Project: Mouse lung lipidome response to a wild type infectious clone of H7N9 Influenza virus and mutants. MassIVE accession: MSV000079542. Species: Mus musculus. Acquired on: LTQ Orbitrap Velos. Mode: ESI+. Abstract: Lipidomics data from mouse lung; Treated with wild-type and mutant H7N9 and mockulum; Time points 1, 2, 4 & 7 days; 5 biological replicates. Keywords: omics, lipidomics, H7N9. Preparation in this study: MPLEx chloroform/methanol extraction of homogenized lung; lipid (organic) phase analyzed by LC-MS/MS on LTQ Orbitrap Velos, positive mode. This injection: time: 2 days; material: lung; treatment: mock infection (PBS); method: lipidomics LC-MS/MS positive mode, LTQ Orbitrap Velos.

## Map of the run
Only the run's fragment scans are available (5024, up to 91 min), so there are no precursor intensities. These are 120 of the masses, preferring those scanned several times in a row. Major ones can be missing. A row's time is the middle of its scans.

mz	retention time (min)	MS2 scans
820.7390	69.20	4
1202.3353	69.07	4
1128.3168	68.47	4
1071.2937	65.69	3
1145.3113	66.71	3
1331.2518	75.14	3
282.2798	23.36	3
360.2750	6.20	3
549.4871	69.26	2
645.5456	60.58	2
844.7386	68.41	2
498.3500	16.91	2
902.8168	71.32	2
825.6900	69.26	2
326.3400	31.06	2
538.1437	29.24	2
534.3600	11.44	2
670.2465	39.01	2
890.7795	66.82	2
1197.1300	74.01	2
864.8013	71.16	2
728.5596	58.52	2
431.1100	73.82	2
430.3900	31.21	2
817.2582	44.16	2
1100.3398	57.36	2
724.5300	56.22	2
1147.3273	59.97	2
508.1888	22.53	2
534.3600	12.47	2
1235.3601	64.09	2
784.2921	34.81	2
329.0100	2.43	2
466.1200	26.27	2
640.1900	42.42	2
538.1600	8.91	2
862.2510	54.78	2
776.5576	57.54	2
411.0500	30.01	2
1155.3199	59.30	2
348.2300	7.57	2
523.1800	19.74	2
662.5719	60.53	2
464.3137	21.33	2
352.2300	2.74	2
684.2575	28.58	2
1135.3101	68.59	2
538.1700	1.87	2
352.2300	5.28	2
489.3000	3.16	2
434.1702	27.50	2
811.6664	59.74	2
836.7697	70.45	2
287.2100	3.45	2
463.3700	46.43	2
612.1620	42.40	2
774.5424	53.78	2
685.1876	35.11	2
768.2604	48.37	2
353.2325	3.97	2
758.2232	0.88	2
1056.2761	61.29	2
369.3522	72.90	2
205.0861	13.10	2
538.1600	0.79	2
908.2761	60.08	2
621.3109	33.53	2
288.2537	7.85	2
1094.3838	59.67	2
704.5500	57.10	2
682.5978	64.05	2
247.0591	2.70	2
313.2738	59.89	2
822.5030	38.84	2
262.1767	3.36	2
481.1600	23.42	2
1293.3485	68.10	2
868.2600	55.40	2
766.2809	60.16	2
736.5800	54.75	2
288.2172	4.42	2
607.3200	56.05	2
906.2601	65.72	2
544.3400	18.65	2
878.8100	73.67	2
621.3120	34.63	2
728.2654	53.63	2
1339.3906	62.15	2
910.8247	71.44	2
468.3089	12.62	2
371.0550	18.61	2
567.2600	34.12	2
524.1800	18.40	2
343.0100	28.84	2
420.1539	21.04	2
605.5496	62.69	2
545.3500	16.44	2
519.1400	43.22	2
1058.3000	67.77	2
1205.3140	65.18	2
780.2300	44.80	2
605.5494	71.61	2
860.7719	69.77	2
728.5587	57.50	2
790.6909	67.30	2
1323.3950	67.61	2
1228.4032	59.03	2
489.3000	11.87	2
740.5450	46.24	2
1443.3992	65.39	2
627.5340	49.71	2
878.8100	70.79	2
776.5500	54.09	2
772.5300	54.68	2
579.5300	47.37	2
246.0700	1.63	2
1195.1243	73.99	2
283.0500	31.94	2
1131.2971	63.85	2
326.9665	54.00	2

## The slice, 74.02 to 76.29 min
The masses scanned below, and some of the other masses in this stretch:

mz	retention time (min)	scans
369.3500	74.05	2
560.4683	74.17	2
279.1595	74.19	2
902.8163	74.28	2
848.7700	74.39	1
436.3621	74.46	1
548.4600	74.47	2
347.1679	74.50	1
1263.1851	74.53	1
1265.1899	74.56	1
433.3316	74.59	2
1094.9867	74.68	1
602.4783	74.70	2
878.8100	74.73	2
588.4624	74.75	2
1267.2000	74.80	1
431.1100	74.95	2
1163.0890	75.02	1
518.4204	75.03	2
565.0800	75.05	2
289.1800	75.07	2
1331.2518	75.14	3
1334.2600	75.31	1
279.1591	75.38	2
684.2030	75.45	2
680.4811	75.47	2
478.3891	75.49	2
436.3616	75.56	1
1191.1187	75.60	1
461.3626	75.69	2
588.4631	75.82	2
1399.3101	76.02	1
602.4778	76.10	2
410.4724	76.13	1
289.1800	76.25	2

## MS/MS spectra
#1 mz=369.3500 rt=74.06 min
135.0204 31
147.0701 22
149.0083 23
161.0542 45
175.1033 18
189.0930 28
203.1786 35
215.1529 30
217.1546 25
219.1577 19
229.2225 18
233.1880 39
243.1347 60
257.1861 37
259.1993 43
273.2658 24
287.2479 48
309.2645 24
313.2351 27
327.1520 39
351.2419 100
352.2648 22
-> Ion formula C27H45+; adduct and structure open. This scan alone may not settle the call. Much of the strong signal is not assigned to this ion.

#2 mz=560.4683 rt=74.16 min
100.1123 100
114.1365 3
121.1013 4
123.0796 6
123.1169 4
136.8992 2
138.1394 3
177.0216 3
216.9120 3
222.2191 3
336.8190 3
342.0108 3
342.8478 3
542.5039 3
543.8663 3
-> Ion formula C35H62NO4+; adduct and structure open. This scan alone may not settle the call.
Fragment ions: 100.1123 C6H14N+; 123.1169 C9H15+

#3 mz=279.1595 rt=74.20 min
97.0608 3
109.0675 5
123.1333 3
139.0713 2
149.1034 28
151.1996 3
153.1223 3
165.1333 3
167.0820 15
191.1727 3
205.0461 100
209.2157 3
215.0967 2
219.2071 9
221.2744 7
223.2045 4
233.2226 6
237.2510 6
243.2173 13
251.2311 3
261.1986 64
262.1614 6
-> Ion formula C16H23O4+; adduct and structure open. This scan alone may not settle the call. Much of the strong signal is not assigned to this ion.

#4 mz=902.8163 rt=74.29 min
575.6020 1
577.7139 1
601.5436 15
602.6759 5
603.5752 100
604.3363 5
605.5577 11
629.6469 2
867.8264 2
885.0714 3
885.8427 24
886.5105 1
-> Best ion formula, uncertain: C57H108NO6+. This scan alone may not settle the call.

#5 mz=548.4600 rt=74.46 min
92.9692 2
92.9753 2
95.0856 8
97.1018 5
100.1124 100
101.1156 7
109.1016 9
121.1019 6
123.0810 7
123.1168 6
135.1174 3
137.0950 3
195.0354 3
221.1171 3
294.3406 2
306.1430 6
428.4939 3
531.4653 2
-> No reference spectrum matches. Formula: undetermined. Fragments with one fitting formula: 123.1168 C9H15+, 123.0810 C8H11O+, 121.1019 C9H13+, 109.1016 C8H13+, 100.1124 C6H14N+, 95.0856 C7H11+.

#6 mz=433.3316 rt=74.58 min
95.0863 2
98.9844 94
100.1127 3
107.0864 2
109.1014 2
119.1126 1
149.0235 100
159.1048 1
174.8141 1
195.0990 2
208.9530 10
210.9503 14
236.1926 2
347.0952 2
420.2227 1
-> Best ion formula, uncertain: C27H45O4+. Much of the strong signal is not assigned to this ion.

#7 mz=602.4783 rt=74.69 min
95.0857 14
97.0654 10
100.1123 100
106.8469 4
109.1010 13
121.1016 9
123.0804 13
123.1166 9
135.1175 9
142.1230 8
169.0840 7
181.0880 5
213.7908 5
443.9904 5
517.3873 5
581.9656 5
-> Best ion formula, uncertain: C37H64NO5+. This scan alone may not settle the call.
Fragment ions: 95.0857 C7H11+; 97.0654 C6H9O+; 100.1123 C6H14N+; 109.1010 C8H13+; 121.1016 C9H13+; 123.0804 C8H11O+; 123.1166 C9H15+; 135.1175 C10H15+; 142.1230 C8H16NO+

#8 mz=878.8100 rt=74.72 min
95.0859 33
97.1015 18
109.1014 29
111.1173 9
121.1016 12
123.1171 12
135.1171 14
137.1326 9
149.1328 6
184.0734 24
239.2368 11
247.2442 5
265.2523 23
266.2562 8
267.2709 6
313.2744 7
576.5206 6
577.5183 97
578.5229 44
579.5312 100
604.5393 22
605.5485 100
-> Best ion formula, uncertain: C55H106NO6+. What was isolated is the M+2 isotope of that ion.

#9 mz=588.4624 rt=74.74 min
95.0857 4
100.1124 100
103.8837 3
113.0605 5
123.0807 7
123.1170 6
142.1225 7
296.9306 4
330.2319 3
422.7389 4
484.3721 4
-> Best ion formula, uncertain: C36H62NO5+. This scan alone may not settle the call.
Fragment ions: 95.0857 C7H11+; 100.1124 C6H14N+; 113.0605 C6H9O2+; 123.0807 C8H11O+; 123.1170 C9H15+; 142.1225 C8H16NO+

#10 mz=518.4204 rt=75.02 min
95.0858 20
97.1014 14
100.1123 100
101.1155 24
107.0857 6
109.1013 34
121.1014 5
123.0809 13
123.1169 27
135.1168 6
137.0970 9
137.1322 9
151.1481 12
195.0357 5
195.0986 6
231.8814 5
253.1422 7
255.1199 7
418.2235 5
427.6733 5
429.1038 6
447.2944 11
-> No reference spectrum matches. Candidate ion formulas, none certain: C32H56NO4+, score 0.76. Assuming C32H56NO4+: assigned ions: 151.1481 C11H19+, 137.1322 C10H17+, 137.0970 C9H13O+, 135.1168 C10H15+, 123.1169 C9H15+, 123.0809 C8H11O+, 121.1014 C9H13+, 109.1013 C8H13+, 107.0857 C8H11+, 100.1123 C6H14N+, 97.1014 C7H13+, 95.0858 C7H11+.

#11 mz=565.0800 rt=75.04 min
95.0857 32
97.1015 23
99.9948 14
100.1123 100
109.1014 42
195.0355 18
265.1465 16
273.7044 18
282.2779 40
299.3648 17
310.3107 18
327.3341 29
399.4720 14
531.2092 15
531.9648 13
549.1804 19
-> Best ion formula, uncertain: C16H27N2O16P2+. This scan alone may not settle the call.
Fragment ions: 95.0857 C7H11+; 97.1015 C7H13+; 100.1123 C6H14N+; 109.1014 C8H13+

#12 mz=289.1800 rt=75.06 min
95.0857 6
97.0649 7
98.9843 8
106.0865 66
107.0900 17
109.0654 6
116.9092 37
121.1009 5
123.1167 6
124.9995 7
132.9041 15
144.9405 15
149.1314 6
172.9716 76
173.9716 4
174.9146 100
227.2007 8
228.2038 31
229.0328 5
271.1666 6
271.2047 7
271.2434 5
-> Best ion formula, uncertain: C18H25O3+. This scan alone may not settle the call. Much of the strong signal is not assigned to this ion.

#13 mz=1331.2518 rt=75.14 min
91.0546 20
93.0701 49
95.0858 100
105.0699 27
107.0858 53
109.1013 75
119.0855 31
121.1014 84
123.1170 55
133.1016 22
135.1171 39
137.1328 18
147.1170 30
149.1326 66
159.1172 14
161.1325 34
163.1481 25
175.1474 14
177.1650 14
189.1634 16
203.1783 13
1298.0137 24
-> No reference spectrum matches. Formula: undetermined. Fragments with one fitting formula: 163.1481 C12H19+, 161.1325 C12H17+, 159.1172 C12H15+, 149.1326 C11H17+, 147.1170 C11H15+, 137.1328 C10H17+, 135.1171 C10H15+, 133.1016 C10H13+, 123.1170 C9H15+, 121.1014 C9H13+, 119.0855 C9H11+, 109.1013 C8H13+, 107.0858 C8H11+, 105.0699 C8H9+, 95.0858 C7H11+, 93.0701 C7H9+, 91.0546 C7H7+.

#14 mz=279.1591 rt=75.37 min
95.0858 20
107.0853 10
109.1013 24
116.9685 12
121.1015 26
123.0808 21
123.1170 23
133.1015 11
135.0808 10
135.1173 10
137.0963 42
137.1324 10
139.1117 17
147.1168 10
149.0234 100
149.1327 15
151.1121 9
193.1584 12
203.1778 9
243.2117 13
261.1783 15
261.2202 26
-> Ion C16H23O4+, likely [M+H]+ of C16H22O4; structure open.
Fragment ions: 95.0858 C7H11+; 107.0853 C8H11+; 109.1013 C8H13+; 121.1015 C9H13+; 123.0808 C8H11O+; 123.1170 C9H15+; 133.1015 C10H13+; 135.0808 C9H11O+; 135.1173 C10H15+; 137.0963 C9H13O+; 137.1324 C10H17+; 139.1117 C9H15O+; 147.1168 C11H15+; 149.0234 C8H5O3+; 149.1327 C11H17+; 151.1121 C10H15O+; 193.1584 C13H21O+
Possible structures for C16H22O4 [M+H]+ (probability): 20% MEHP, CCCCC(CC)COC(=O)c1ccccc1C(=O)O; 11% Dibutyl phthalate, CCCCOC(=O)c1ccccc1C(=O)OCCCC; 9% Diisobutyl phthalate, CC(C)COC(=O)c1ccccc1C(=O)OCC(C)C; 6% Octyl hydrogen phthalate, CCCCCCCCOC(=O)c1ccccc1C(=O)O; 54% none of these

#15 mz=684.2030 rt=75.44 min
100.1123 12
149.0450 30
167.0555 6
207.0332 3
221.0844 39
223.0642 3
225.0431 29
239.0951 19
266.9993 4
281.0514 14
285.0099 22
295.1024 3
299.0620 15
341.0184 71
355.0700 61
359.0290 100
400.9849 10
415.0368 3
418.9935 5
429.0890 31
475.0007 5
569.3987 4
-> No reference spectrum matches. Formula: undetermined. Fragments with one fitting formula: 149.0450 C5H9O5+, 100.1123 C6H14N+.

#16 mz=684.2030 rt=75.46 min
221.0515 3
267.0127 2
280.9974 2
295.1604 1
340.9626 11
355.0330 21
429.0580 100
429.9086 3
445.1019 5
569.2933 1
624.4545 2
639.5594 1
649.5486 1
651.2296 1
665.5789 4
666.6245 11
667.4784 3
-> Reads as siloxane background ion. This scan alone may not settle the call.

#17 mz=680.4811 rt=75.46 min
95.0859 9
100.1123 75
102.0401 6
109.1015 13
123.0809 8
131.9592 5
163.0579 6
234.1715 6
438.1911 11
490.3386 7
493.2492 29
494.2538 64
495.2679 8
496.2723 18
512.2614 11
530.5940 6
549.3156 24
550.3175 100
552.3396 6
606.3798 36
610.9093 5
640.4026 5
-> Best ion formula, uncertain: C42H67NO4P+. This ion alone may not settle the call.

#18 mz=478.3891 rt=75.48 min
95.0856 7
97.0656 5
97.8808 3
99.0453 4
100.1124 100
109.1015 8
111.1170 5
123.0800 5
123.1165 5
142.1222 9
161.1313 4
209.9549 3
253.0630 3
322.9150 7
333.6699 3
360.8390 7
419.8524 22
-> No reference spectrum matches. Candidate ion formulas, none certain: C29H52NO4+, score 0.83. Assuming C29H52NO4+: fragments: 142.1222 C8H16NO+, 123.1165 C9H15+, 123.0800 C8H11O+, 111.1170 C8H15+, 109.1015 C8H13+, 100.1124 C6H14N+, 97.0656 C6H9O+, 95.0856 C7H11+.

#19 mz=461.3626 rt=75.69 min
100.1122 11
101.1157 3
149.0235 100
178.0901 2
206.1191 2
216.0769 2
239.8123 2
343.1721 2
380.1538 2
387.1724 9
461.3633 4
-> Ion C29H49O4+, likely [M+H]+ of C29H48O4; structure open.
Fragment ions: 149.0235 C8H5O3+; 461.3633 precursor
Possible structures for C29H48O4 [M+H]+ (probability): 16% 1-O-decyl 2-O-undecyl benzene-1,2-dicarboxylate, CCCCCCCCCCCOC(=O)c1ccccc1C(=O)OCCCCCCCCCC; 10% 2-henicosoxycarbonylbenzoic acid, CCCCCCCCCCCCCCCCCCCCCOC(=O)c1ccccc1C(=O)O; 3% 2-O-heptan-2-yl 1-O-tetradecyl benzene-1,2-dicarboxylate, CCCCCCCCCCCCCCOC(=O)c1ccccc1C(=O)OC(C)CCCCC; 71% none of these

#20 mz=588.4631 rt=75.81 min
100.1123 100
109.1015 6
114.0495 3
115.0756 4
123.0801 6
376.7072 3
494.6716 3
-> Best ion formula, uncertain: C36H62NO5+. This scan alone may not settle the call.
Fragment ions: 100.1123 C6H14N+; 109.1015 C8H13+; 115.0756 C6H11O2+; 123.0801 C8H11O+

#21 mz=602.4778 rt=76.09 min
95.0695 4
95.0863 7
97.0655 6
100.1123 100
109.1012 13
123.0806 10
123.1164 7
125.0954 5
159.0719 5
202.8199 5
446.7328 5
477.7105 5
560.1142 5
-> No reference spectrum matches. Candidate ion formulas, none certain: C37H64NO5+, score 0.85. Assuming C37H64NO5+: assigned product ions: 125.0954 C8H13O+, 123.1164 C9H15+, 123.0806 C8H11O+, 109.1012 C8H13+, 97.0655 C6H9O+, 95.0863 C7H11+.

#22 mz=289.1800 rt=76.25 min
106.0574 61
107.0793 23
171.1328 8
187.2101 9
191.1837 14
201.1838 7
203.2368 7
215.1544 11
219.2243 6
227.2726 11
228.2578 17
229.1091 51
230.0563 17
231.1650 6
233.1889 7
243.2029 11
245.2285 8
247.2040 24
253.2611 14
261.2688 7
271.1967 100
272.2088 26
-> Best ion formula, uncertain: C18H25O3+. This scan alone may not settle the call. Much of the strong signal is not assigned to this ion.

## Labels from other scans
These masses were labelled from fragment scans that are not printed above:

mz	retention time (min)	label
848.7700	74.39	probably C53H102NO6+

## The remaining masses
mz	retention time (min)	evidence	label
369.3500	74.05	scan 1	probably C27H45+ (the spectrum may be mixed)
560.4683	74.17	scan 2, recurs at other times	probably C35H62NO4+ (perhaps background, or a peak's tail)
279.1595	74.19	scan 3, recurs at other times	probably C16H23O4+ (the spectrum may be mixed) (perhaps background, or a peak's tail)
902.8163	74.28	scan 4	tentatively C57H108NO6+
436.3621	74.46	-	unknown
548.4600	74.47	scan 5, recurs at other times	unknown (perhaps background, or a peak's tail)
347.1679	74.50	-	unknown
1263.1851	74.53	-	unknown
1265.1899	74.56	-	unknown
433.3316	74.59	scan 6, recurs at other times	tentatively C27H45O4+ (the spectrum may be mixed) (perhaps background, or a peak's tail)
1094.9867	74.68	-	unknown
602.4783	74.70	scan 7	tentatively C37H64NO5+
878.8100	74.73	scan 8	perhaps an isotope peak of C55H106NO6+
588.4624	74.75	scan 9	tentatively C36H62NO5+
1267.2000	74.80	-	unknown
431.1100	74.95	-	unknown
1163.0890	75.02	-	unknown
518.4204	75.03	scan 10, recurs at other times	unknown (perhaps background, or a peak's tail)
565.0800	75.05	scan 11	tentatively C16H27N2O16P2+
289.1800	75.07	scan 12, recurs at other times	tentatively C18H25O3+ (the spectrum may be mixed) (perhaps background, or a peak's tail)
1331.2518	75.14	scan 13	unknown
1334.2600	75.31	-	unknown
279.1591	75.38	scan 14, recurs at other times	probably C16H22O4 [M+H]+ (perhaps background, or a peak's tail)
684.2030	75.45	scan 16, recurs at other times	probably a siloxane background ion (perhaps background, or a peak's tail)
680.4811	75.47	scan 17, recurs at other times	tentatively C42H67NO4P+ (perhaps background, or a peak's tail)
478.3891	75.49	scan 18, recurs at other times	unknown (perhaps background, or a peak's tail)
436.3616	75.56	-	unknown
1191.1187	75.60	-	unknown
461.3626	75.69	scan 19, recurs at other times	probably C29H48O4 [M+H]+ (perhaps background, or a peak's tail)
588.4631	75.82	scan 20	tentatively C36H62NO5+
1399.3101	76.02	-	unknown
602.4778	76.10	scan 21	unknown
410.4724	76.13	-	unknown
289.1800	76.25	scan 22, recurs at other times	tentatively C18H25O3+ (the spectrum may be mixed) (perhaps background, or a peak's tail)